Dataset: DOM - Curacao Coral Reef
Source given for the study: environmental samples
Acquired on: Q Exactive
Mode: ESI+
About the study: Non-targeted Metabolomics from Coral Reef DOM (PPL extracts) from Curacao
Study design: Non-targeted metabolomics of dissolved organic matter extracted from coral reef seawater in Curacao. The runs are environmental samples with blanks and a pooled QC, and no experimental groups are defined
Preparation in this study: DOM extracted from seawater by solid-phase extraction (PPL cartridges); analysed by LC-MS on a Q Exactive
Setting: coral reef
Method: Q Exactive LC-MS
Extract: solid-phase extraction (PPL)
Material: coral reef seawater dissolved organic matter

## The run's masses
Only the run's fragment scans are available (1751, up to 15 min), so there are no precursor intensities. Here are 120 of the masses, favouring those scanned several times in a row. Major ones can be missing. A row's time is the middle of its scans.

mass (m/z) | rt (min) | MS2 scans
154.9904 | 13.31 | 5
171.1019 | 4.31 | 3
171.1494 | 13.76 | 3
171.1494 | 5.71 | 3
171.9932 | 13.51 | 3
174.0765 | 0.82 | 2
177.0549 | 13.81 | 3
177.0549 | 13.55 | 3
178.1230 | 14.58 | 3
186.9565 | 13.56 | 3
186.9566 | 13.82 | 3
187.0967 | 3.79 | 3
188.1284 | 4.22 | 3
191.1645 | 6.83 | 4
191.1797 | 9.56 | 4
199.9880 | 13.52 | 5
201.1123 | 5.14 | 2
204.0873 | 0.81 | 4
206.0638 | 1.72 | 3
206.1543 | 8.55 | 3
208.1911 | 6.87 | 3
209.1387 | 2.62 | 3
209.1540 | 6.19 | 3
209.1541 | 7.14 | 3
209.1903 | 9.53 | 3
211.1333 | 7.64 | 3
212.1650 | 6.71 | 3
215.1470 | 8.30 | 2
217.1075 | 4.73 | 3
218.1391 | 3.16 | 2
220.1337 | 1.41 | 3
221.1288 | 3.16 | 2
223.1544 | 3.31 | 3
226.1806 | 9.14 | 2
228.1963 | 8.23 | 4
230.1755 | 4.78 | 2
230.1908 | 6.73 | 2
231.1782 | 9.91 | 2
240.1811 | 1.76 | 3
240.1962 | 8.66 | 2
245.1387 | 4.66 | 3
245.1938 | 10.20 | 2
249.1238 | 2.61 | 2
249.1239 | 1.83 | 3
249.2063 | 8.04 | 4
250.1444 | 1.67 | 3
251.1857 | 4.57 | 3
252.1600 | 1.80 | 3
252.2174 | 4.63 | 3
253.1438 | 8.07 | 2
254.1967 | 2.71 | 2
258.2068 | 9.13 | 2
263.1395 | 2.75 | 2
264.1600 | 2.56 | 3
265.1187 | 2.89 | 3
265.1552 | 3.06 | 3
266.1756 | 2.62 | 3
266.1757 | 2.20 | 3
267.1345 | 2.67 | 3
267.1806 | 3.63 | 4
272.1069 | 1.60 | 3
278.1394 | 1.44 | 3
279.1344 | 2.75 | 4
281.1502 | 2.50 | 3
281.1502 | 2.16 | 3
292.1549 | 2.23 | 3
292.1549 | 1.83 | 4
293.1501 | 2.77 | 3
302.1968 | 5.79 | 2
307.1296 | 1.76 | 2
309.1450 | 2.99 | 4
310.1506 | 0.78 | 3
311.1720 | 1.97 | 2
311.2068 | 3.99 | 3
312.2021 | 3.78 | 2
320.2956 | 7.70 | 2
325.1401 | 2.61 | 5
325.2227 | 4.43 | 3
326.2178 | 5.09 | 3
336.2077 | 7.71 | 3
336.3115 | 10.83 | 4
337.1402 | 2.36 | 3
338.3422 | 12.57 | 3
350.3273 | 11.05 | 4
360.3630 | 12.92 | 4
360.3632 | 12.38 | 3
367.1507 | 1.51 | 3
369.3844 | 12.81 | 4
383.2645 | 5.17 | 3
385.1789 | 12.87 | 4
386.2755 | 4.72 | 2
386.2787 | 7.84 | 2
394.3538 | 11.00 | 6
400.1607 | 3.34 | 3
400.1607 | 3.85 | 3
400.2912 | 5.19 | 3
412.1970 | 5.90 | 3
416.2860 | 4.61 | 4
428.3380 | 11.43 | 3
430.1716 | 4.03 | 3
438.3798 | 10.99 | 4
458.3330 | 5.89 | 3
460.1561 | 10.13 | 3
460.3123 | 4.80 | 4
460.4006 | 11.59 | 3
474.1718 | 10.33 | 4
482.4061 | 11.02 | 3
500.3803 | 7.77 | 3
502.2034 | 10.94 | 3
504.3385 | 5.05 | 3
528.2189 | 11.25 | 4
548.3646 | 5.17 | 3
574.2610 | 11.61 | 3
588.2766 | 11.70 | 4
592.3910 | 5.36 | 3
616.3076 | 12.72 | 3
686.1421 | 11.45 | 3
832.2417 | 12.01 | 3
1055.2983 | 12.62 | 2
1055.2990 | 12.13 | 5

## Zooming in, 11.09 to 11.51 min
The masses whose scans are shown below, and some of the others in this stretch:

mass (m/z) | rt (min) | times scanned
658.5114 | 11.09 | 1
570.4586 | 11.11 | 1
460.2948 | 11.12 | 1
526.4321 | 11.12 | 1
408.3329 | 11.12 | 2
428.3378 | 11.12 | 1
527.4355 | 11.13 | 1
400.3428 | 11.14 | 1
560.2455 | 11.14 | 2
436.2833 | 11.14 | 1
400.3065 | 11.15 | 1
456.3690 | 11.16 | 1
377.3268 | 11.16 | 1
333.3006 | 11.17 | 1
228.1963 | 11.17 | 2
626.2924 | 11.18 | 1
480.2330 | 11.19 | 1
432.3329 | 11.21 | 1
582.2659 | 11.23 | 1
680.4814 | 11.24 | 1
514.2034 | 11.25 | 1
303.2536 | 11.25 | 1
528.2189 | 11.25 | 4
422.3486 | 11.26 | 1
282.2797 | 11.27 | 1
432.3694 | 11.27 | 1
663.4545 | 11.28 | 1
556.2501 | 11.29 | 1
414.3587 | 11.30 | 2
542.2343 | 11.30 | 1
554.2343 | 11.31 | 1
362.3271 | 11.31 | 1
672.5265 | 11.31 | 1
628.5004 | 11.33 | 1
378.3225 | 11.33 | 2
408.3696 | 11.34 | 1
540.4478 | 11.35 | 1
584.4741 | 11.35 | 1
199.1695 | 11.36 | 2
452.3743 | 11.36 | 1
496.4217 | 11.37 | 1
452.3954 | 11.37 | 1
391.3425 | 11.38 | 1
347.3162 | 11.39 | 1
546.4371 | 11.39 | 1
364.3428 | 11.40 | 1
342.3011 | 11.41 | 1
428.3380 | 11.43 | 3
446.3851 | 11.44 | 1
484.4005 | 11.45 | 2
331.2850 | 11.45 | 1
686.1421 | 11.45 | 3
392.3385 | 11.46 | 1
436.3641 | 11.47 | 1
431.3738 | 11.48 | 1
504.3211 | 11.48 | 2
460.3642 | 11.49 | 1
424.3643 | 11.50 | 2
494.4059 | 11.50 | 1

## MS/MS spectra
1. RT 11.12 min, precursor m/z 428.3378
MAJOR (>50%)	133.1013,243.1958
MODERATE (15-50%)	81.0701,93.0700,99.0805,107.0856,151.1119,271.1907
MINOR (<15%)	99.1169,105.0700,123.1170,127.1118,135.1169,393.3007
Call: Likely formula C24H42O5 ([M+NH4]+, ion C24H46NO5+).
Assigned peaks: 393.3007 = C24H41O4+ (H2O + NH3 lost); 271.1907 = C15H27O4+ (C9H19NO lost); 243.1958 = C14H27O3+ (C10H19NO2 lost); 151.1119 = C10H15O+; 135.1169 = C10H15+; 133.1013 = C10H13+; 127.1118 = C8H15O+; 123.1170 = C9H15+; 107.0856 = C8H11+; 105.0700 = C8H9+; 99.1169 = C7H15+; 99.0805 = C6H11O+; 93.0700 = C7H9+; 81.0701 = C6H9+

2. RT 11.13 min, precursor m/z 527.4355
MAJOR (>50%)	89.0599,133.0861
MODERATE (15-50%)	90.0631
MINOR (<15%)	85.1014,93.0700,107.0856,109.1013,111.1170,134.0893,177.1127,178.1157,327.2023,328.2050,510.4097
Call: Likely formula C27H56O8 ([M+NH4]+, ion C27H60NO8+). Likely class: Organooxygen compounds. What was isolated is the M+1 isotope of that ion.

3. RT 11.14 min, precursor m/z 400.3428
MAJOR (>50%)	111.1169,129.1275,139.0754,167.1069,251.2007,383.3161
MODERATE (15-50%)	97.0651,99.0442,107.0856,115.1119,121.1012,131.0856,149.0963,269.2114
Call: The ion is C23H46NO4+.
Assigned peaks: 383.3161 = C23H43O4+ (NH3 lost); 269.2114 = C16H29O3+ (C7H17NO lost); 167.1069 = C10H15O2+; 149.0963 = C10H13O+; 139.0754 = C8H11O2+; 131.0856 = C10H11+; 129.1275 = C8H17O+; 121.1012 = C9H13+; 115.1119 = C7H15O+; 111.1169 = C8H15+; 107.0856 = C8H11+; 99.0442 = C5H7O2+; 97.0651 = C6H9O+

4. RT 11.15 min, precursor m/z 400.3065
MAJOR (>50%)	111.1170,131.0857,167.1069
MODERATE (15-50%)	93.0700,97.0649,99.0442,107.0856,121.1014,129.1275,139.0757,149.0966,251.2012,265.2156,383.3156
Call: Likely formula C22H38O5 ([M+NH4]+, ion C22H42NO5+).
Assigned peaks: 265.2156 = C17H29O2+ (C5H13NO3 lost); 251.2012 = C16H27O2+ (C6H15NO3 lost); 167.1069 = C10H15O2+; 149.0966 = C10H13O+; 139.0757 = C8H11O2+; 131.0857 = C10H11+; 129.1275 = C8H17O+; 121.1014 = C9H13+; 111.1170 = C8H15+; 107.0856 = C8H11+; 99.0442 = C5H7O2+; 97.0649 = C6H9O+; 93.0700 = C7H9+

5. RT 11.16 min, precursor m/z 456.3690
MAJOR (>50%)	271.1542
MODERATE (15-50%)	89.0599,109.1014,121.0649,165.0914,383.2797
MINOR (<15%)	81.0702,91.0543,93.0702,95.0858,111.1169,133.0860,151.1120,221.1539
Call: Best ion formula, uncertain: C26H50NO5+. A better scan would help confirm this.
Assigned peaks: 383.2797 = C22H39O5+ (C4H11N lost); 271.1542 = C14H23O5+ (C12H27N lost); 221.1539 = C14H21O2+; 165.0914 = C10H13O2+; 151.1120 = C10H15O+; 121.0649 = C8H9O+; 111.1169 = C8H15+; 109.1014 = C8H13+; 95.0858 = C7H11+; 93.0702 = C7H9+; 91.0543 = C7H7+; 81.0702 = C6H9+

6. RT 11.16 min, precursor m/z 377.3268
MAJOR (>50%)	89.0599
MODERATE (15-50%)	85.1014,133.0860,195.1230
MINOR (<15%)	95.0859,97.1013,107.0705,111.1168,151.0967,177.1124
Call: Tentatively 2-[2-[2-(2-tridecoxyethoxy)ethoxy]ethoxy]ethanol, CCCCCCCCCCCCCOCCOCCOCCOCCO or a related isomer (C21H44O5, [M+H]+). Likely class: Organooxygen compounds.
Assigned peaks: 195.1230 = C8H19O5+ (C13H26 lost); 151.0967 = C6H15O4+; 111.1168 = C8H15+; 107.0705 = C4H11O3+; 97.1013 = C7H13+; 95.0859 = C7H11+; 85.1014 = C6H13+

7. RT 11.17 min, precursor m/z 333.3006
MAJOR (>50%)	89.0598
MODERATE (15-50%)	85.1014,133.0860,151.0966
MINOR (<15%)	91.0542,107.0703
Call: Tentatively 2-[2-(2-tridecoxyethoxy)ethoxy]ethanol, CCCCCCCCCCCCCOCCOCCOCCO or a related isomer (C19H40O4, [M+H]+). Likely class: Organooxygen compounds.
Assigned peaks: 151.0966 = C6H15O4+ (C13H26 lost); 107.0703 = C4H11O3+; 91.0542 = C7H7+; 85.1014 = C6H13+

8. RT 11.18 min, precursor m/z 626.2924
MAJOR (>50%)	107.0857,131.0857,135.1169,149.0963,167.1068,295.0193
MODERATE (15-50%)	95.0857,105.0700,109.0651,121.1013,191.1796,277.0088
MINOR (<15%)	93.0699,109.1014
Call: By mass alone: 167.1068 C10H15O2+, 149.0963 C10H13O+, 135.1169 C10H15+, 131.0857 C10H11+, 121.1013 C9H13+, 109.1014 C8H13+, 109.0651 C7H9O+, 107.0857 C8H11+, 105.0700 C8H9+, 95.0857 C7H11+, 93.0699 C7H9+. Formula candidates: C29H44N3O12+ 0.26.

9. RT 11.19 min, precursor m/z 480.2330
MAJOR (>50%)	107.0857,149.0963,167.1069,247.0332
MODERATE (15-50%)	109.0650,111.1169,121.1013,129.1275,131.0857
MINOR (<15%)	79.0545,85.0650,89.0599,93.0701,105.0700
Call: By mass alone: 167.1069 C10H15O2+, 149.0963 C10H13O+, 131.0857 C10H11+, 129.1275 C8H17O+, 121.1013 C9H13+, 111.1169 C8H15+, 109.0650 C7H9O+, 107.0857 C8H11+, 105.0700 C8H9+, 93.0701 C7H9+, 89.0599 C4H9O2+, 85.0650 C5H9O+, 79.0545 C6H7+.

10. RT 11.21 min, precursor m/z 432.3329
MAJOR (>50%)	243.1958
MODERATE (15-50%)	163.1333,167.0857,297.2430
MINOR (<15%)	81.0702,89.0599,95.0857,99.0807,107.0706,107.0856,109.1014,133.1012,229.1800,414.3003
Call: Likely formula C23H42O6 ([M+NH4]+, ion C23H46NO6+).
Assigned peaks: 297.2430 = C18H33O3+ (C5H13NO3 lost); 243.1958 = C14H27O3+ (C9H19NO3 lost); 229.1800 = C13H25O3+; 167.0857 = C13H11+; 163.1333 = C8H19O3+; 133.1012 = C10H13+; 109.1014 = C8H13+; 107.0856 = C8H11+; 107.0706 = C4H11O3+; 99.0807 = C6H11O+; 95.0857 = C7H11+; 81.0702 = C6H9+

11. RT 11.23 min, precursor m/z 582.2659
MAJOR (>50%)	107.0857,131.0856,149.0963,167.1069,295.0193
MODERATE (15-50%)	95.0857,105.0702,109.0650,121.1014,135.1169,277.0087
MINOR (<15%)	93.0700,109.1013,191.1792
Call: By mass alone: 167.1069 C10H15O2+, 149.0963 C10H13O+, 135.1169 C10H15+, 131.0856 C10H11+, 121.1014 C9H13+, 109.1013 C8H13+, 109.0650 C7H9O+, 107.0857 C8H11+, 105.0702 C8H9+, 95.0857 C7H11+, 93.0700 C7H9+. Formula candidates: C23H46NNaO12P+ 0.18.

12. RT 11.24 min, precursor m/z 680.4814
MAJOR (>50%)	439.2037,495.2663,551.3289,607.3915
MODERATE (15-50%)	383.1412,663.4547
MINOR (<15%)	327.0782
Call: [M+NH4]+ of C42H63O4P, probably Tris(2,4-di-tert-butylphenyl)phosphate, CC(C)(C)c1ccc(OP(=O)(Oc2ccc(C(C)(C)C)cc2C(C)(C)C)Oc2ccc(C(C)(C)C)cc2C(C)(C)C)c(C(C)(C)C)c1. Likely class: Organic phosphoric acids and derivatives.
Possible structures for C42H63O4P [M+NH4]+ (probability): Tris(2,4-di-tert-butylphenyl)phosphate, CC(C)(C)c1ccc(OP(=O)(Oc2ccc(C(C)(C)C)cc2C(C)(C)C)Oc2ccc(C(C)(C)C)cc2C(C)(C)C)c(C(C)(C)C)c1 0.84; not listed 0.16
Assigned peaks: 663.4547 = C42H64O4P+ (NH3 lost); 607.3915 = C38H56O4P+ (C4H11N lost); 551.3289 = C34H48O4P+ (C8H19N lost); 495.2663 = C30H40O4P+ (C12H27N lost); 439.2037 = C26H32O4P+; 383.1412 = C22H24O4P+; 327.0782 = C18H16O4P+

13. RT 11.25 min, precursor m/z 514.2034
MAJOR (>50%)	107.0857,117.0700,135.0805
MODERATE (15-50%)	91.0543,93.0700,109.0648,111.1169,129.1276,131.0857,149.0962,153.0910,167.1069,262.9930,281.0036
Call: By mass alone: 167.1069 C10H15O2+, 153.0910 C9H13O2+, 149.0962 C10H13O+, 135.0805 C9H11O+, 131.0857 C10H11+, 129.1276 C8H17O+, 117.0700 C9H9+, 111.1169 C8H15+, 109.0648 C7H9O+, 107.0857 C8H11+, 93.0700 C7H9+, 91.0543 C7H7+. Possible markers: 91.0543 (benzyl or tropylium). Formula candidates: C22H32N3O11+ 0.16.

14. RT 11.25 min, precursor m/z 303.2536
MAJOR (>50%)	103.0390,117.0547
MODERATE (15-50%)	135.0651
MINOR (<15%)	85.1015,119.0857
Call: Likely formula C17H34O4 ([M+H]+, ion C17H35O4+).
Assigned peaks: 135.0651 = C5H11O4+ (C12H24 lost); 119.0857 = C9H11+; 117.0547 = C5H9O3+ (C12H26O lost); 103.0390 = C4H7O3+; 85.1015 = C6H13+

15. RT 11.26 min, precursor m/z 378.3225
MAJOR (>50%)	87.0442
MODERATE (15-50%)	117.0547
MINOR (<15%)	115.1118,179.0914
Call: Likely formula C20H40O5 ([M+NH4]+, ion C20H44NO5+).
Possible structures for C20H40O5 [M+NH4]+ (probability): 2-[2-(2-dodecoxyethoxy)ethoxy]ethyl acetate, CCCCCCCCCCCCOCCOCCOCCOC(C)=O 0.07; methyl 3-[2-(2-dodecoxyethoxy)ethoxy]propanoate, CCCCCCCCCCCCOCCOCCOCCC(=O)OC 0.04; not listed 0.89
Assigned peaks: 179.0914 = C7H15O5+ (C13H29N lost); 117.0547 = C5H9O3+; 115.1118 = C7H15O+; 87.0442 = C4H7O2+

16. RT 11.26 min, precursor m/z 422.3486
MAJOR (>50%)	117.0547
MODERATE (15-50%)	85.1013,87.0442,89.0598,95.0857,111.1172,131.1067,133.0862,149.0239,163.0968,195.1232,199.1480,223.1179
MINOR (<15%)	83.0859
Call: Likely formula C22H44O6 ([M+NH4]+, ion C22H48NO6+).
Possible structures for C22H44O6 [M+NH4]+ (probability): methyl 2-[2-[2-(2-tridecoxyethoxy)ethoxy]ethoxy]acetate, CCCCCCCCCCCCCOCCOCCOCCOCC(=O)OC 0.13; methyl 3-[2-[2-(2-dodecoxyethoxy)ethoxy]ethoxy]propanoate, CCCCCCCCCCCCOCCOCCOCCOCCC(=O)OC 0.05; not listed 0.82
Assigned peaks: 223.1179 = C9H19O6+ (C13H29N lost); 199.1480 = C15H19+; 195.1232 = C8H19O5+; 163.0968 = C7H15O4+; 131.1067 = C7H15O2+; 117.0547 = C5H9O3+; 111.1172 = C8H15+; 95.0857 = C7H11+; 87.0442 = C4H7O2+; 85.1013 = C6H13+; 83.0859 = C6H11+

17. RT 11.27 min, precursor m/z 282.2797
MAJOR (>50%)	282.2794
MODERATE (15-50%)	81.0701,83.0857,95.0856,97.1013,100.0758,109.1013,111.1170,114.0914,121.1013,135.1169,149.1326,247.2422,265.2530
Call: The ion is C18H36NO+. Likely class: Fatty Acyls. Possibly formed in the source.
Assigned peaks: 282.2794 = precursor; 265.2530 = C18H33O+ (NH3 lost); 247.2422 = C18H31+ (H2O + NH3 lost); 149.1326 = C11H17+; 135.1169 = C10H15+; 121.1013 = C9H13+; 114.0914 = C6H12NO+ (C12H24 lost); 111.1170 = C8H15+ (C10H21NO lost); 109.1013 = C8H13+ (C10H23NO lost); 100.0758 = C5H10NO+ (C13H26 lost); 97.1013 = C7H13+ (C11H23NO lost); 95.0856 = C7H11+ (C11H25NO lost); 83.0857 = C6H11+ (C12H25NO lost); 81.0701 = C6H9+

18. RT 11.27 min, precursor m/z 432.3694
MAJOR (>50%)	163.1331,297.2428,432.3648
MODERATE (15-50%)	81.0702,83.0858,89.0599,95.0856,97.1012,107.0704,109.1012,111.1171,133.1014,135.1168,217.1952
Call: Formula candidates: C24H50NO5+ 0.78. Assuming C24H50NO5+: fragment formulas: 217.1952 C16H25+, 163.1331 C8H19O3+, 135.1168 C10H15+, 133.1014 C10H13+, 111.1171 C8H15+, 109.1012 C8H13+, 107.0704 C4H11O3+, 97.1012 C7H13+, 95.0856 C7H11+, 83.0858 C6H11+, 81.0702 C6H9+.

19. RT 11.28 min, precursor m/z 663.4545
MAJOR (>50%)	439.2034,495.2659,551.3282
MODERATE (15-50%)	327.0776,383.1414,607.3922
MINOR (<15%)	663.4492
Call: Appears at about the same time as scan 12, and together they fit one molecule, C42H63O4P, as [M+NH4]+ there and [M+H]+ here. Putatively Tris(2,4-di-tert-butylphenyl)phosphate (C42H63O4P, [M+H]+): CC(C)(C)c1ccc(OP(=O)(Oc2ccc(C(C)(C)C)cc2C(C)(C)C)Oc2ccc(C(C)(C)C)cc2C(C)(C)C)c(C(C)(C)C)c1 A positional isomer or stereoisomer could give the same spectrum. (Organic acids and derivatives > Organic phosphoric acids and derivatives).
Assigned peaks: 663.4492 = precursor; 607.3922 = C38H56O4P+ (C4H8 lost); 551.3282 = C34H48O4P+ (C8H16 lost); 495.2659 = C30H40O4P+ (C12H24 lost); 439.2034 = C26H32O4P+; 383.1414 = C22H24O4P+

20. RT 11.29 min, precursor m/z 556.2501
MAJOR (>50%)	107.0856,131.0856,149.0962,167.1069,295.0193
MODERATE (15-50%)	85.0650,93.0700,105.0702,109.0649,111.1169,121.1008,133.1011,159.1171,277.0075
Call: By mass alone: 167.1069 C10H15O2+, 159.1171 C12H15+, 149.0962 C10H13O+, 133.1011 C10H13+, 131.0856 C10H11+, 121.1008 C9H13+, 111.1169 C8H15+, 109.0649 C7H9O+, 107.0856 C8H11+, 105.0702 C8H9+, 93.0700 C7H9+, 85.0650 C5H9O+. Formula candidates: C27H43NO7PS+ 0.14; C21H44NNaO12P+ 0.09.

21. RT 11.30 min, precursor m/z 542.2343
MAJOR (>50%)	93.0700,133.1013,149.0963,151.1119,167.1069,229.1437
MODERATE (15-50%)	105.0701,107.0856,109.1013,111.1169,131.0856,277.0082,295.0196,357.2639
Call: By mass alone: 167.1069 C10H15O2+, 151.1119 C10H15O+, 149.0963 C10H13O+, 133.1013 C10H13+, 131.0856 C10H11+, 111.1169 C8H15+, 109.1013 C8H13+, 107.0856 C8H11+, 105.0701 C8H9+, 93.0700 C7H9+. Formula candidates: C26H41NO7PS+ 0.13.

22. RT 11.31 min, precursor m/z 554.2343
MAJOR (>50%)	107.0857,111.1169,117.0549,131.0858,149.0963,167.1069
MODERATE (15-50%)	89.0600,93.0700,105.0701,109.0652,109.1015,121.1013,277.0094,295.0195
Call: By mass alone: 167.1069 C10H15O2+, 149.0963 C10H13O+, 131.0858 C10H11+, 121.1013 C9H13+, 117.0549 C5H9O3+, 111.1169 C8H15+, 109.1015 C8H13+, 109.0652 C7H9O+, 107.0857 C8H11+, 105.0701 C8H9+, 93.0700 C7H9+, 89.0600 C4H9O2+. Possible markers: 89.0600 (polyethylene glycol unit).

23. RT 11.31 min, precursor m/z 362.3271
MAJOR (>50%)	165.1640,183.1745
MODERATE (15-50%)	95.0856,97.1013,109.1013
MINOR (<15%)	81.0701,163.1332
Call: Likely formula C20H40O4 ([M+NH4]+, ion C20H44NO4+).
Assigned peaks: 183.1745 = C12H23O+; 165.1640 = C12H21+; 163.1332 = C8H19O3+ (C12H25NO lost); 109.1013 = C8H13+; 97.1013 = C7H13+; 95.0856 = C7H11+; 81.0701 = C6H9+

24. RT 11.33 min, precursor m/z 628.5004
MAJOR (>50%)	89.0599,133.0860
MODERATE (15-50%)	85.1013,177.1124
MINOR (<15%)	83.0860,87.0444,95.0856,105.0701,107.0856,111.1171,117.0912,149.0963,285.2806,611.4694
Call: Tentatively CCCCCCCCCCCCCCOCCOCCOCCOCCOCCOCCOCCOCCOCCO or a related isomer (C32H66O10, [M+NH4]+). Likely class: Organooxygen compounds.
Assigned peaks: 177.1124 = C8H17O4+; 149.0963 = C10H13O+; 133.0860 = C6H13O3+; 117.0912 = C6H13O2+; 111.1171 = C8H15+; 107.0856 = C8H11+; 105.0701 = C8H9+; 95.0856 = C7H11+; 89.0599 = C4H9O2+; 87.0444 = C4H7O2+; 85.1013 = C6H13+; 83.0860 = C6H11+

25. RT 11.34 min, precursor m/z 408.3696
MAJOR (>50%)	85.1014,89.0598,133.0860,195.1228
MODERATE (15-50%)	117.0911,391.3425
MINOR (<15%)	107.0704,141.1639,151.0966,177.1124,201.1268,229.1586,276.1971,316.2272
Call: Mass differences fit NH3 to 391.3425. By mass alone: 151.0966 C6H15O4+, 141.1639 C10H21+, 133.0860 C6H13O3+, 117.0911 C6H13O2+, 107.0704 C4H11O3+, 89.0598 C4H9O2+, 85.1014 C6H13+. Possible markers: 133.0860 (polyethylene glycol unit), 89.0598 (polyethylene glycol unit).

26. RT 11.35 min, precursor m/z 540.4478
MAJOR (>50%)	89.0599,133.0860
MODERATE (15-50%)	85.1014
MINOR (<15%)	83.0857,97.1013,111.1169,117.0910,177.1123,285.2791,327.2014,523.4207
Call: Tentatively CCCCCCCCCCCCCCOCCOCCOCCOCCOCCOCCOCCO or a related isomer (C28H58O8, [M+NH4]+). Likely class: Organooxygen compounds.
Assigned peaks: 523.4207 = C28H59O8+ (NH3 lost); 327.2014 = C14H31O8+; 285.2791 = C18H37O2+; 117.0910 = C6H13O2+; 111.1169 = C8H15+; 97.1013 = C7H13+; 85.1014 = C6H13+; 83.0857 = C6H11+

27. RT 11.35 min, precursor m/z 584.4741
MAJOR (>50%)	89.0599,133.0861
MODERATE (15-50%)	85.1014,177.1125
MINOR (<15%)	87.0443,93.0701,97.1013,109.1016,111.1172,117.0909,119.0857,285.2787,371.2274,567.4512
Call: Tentatively CCCCCCCCCCCCCCOCCOCCOCCOCCOCCOCCOCCOCCO or a related isomer (C30H62O9, [M+NH4]+). Likely class: Organooxygen compounds.
Assigned peaks: 371.2274 = C16H35O9+; 285.2787 = C18H37O2+; 177.1125 = C8H17O4+; 133.0861 = C6H13O3+; 119.0857 = C9H11+; 117.0909 = C6H13O2+; 111.1172 = C8H15+; 109.1016 = C8H13+; 97.1013 = C7H13+; 93.0701 = C7H9+; 89.0599 = C4H9O2+; 87.0443 = C4H7O2+; 85.1014 = C6H13+

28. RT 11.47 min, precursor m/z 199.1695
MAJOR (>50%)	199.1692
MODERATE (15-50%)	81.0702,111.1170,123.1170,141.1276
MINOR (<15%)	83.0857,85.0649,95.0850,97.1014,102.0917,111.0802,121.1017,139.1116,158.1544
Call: The ion is C12H23O2+.
Assigned peaks: 199.1692 = precursor; 141.1276 = C9H17O+ (C3H6O lost); 139.1116 = C9H15O+ (C3H8O lost); 123.1170 = C9H15+ (C3H8O2 lost); 121.1017 = C9H13+; 111.1170 = C8H15+ (C4H8O2 lost); 111.0802 = C7H11O+ (C5H12O lost); 97.1014 = C7H13+ (C5H10O2 lost); 95.0850 = C7H11+ (C5H12O2 lost); 85.0649 = C5H9O+ (C7H14O lost); 83.0857 = C6H11+ (C6H12O2 lost); 81.0702 = C6H9+ (C6H14O2 lost)

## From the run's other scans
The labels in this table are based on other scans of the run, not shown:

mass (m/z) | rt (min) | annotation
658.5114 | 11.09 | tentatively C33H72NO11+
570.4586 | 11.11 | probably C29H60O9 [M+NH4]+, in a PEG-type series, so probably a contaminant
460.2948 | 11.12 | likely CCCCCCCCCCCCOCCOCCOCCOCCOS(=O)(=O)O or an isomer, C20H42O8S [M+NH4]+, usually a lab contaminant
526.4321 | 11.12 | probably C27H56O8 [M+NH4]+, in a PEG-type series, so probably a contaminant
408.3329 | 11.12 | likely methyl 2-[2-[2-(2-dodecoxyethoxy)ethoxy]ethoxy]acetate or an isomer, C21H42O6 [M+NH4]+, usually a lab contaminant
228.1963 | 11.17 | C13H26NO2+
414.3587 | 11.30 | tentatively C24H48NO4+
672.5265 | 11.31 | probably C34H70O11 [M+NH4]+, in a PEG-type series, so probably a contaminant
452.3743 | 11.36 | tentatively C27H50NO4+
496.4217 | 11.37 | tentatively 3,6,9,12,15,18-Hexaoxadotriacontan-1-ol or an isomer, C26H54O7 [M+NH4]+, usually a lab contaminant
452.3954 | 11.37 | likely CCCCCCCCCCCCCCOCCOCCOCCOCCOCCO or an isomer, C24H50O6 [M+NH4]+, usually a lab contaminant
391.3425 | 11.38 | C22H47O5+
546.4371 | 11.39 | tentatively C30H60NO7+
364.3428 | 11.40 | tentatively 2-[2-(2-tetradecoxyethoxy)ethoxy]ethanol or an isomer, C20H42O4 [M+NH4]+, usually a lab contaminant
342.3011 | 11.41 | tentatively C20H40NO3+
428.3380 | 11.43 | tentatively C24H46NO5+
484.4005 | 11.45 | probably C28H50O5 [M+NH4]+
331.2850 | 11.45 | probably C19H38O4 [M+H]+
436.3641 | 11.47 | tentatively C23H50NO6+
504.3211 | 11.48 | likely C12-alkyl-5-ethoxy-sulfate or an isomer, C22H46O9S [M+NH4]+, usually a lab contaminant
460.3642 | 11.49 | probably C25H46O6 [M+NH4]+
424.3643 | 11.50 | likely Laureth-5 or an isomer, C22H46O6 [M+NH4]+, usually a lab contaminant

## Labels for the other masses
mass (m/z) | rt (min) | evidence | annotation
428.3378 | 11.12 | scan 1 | probably C24H42O5 [M+NH4]+
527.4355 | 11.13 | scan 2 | perhaps an isotope peak of C27H60NO8+
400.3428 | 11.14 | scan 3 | C23H46NO4+
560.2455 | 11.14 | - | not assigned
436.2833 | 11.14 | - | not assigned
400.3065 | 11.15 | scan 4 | probably C22H38O5 [M+NH4]+
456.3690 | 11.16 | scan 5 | tentatively C26H50NO5+
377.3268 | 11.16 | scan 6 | tentatively 2-[2-[2-(2-tridecoxyethoxy)ethoxy]ethoxy]ethanol or an isomer, C21H44O5 [M+H]+, usually a lab contaminant
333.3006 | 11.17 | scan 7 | tentatively 2-[2-(2-tridecoxyethoxy)ethoxy]ethanol or an isomer, C19H40O4 [M+H]+, usually a lab contaminant
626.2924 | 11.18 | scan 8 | not assigned
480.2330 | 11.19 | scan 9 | not assigned
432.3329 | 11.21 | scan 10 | probably C23H42O6 [M+NH4]+
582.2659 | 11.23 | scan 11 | not assigned
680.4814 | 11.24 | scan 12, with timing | probably [M+NH4]+ of the molecule that gives 663.4545 (putatively Tris(2,4-di-tert-butylphenyl)phosphate), usually a lab contaminant
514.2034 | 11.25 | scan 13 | not assigned
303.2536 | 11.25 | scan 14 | probably C17H34O4 [M+H]+
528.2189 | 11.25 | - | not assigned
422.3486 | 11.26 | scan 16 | probably C22H44O6 [M+NH4]+
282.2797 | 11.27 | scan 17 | C18H36NO+
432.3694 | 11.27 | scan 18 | not assigned
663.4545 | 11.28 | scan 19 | putatively Tris(2,4-di-tert-butylphenyl)phosphate, C42H63O4P [M+H]+, usually a lab contaminant
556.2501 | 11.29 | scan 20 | not assigned
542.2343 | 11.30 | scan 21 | not assigned
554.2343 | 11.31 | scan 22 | not assigned
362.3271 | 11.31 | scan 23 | probably C20H40O4 [M+NH4]+
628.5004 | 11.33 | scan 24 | tentatively CCCCCCCCCCCCCCOCCOCCOCCOCCOCCOCCOCCOCCOCCO or an isomer, C32H66O10 [M+NH4]+, usually a lab contaminant
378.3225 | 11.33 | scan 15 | probably C20H40O5 [M+NH4]+
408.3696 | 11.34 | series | probably a PEG-type polymer or detergent, one of a series 44.026 Da apart in neutral mass
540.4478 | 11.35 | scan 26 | tentatively CCCCCCCCCCCCCCOCCOCCOCCOCCOCCOCCOCCO or an isomer, C28H58O8 [M+NH4]+, usually a lab contaminant
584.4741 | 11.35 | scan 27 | tentatively CCCCCCCCCCCCCCOCCOCCOCCOCCOCCOCCOCCOCCO or an isomer, C30H62O9 [M+NH4]+, usually a lab contaminant
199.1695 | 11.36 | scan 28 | C12H23O2+
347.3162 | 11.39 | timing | probably [M+H]+ of the molecule that gives 364.3428 (tentatively 2-[2-(2-tetradecoxyethoxy)ethoxy]ethanol or an isomer), usually a lab contaminant
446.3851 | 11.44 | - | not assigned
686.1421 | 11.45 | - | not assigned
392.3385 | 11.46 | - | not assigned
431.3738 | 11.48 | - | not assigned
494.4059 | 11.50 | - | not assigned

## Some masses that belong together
- At 11.28 min, 2 masses probably come from one molecule, putatively Tris(2,4-di-tert-butylphenyl)phosphate (C42H63O4P), usually a lab contaminant: 663.4545 [M+H]+ and 680.4814 [M+NH4]+.
- At 11.40 min, 2 masses probably come from one molecule, tentatively 2-[2-(2-tetradecoxyethoxy)ethoxy]ethanol or an isomer (C20H42O4), usually a lab contaminant: 364.3428 [M+NH4]+ and 347.3162 [M+H]+.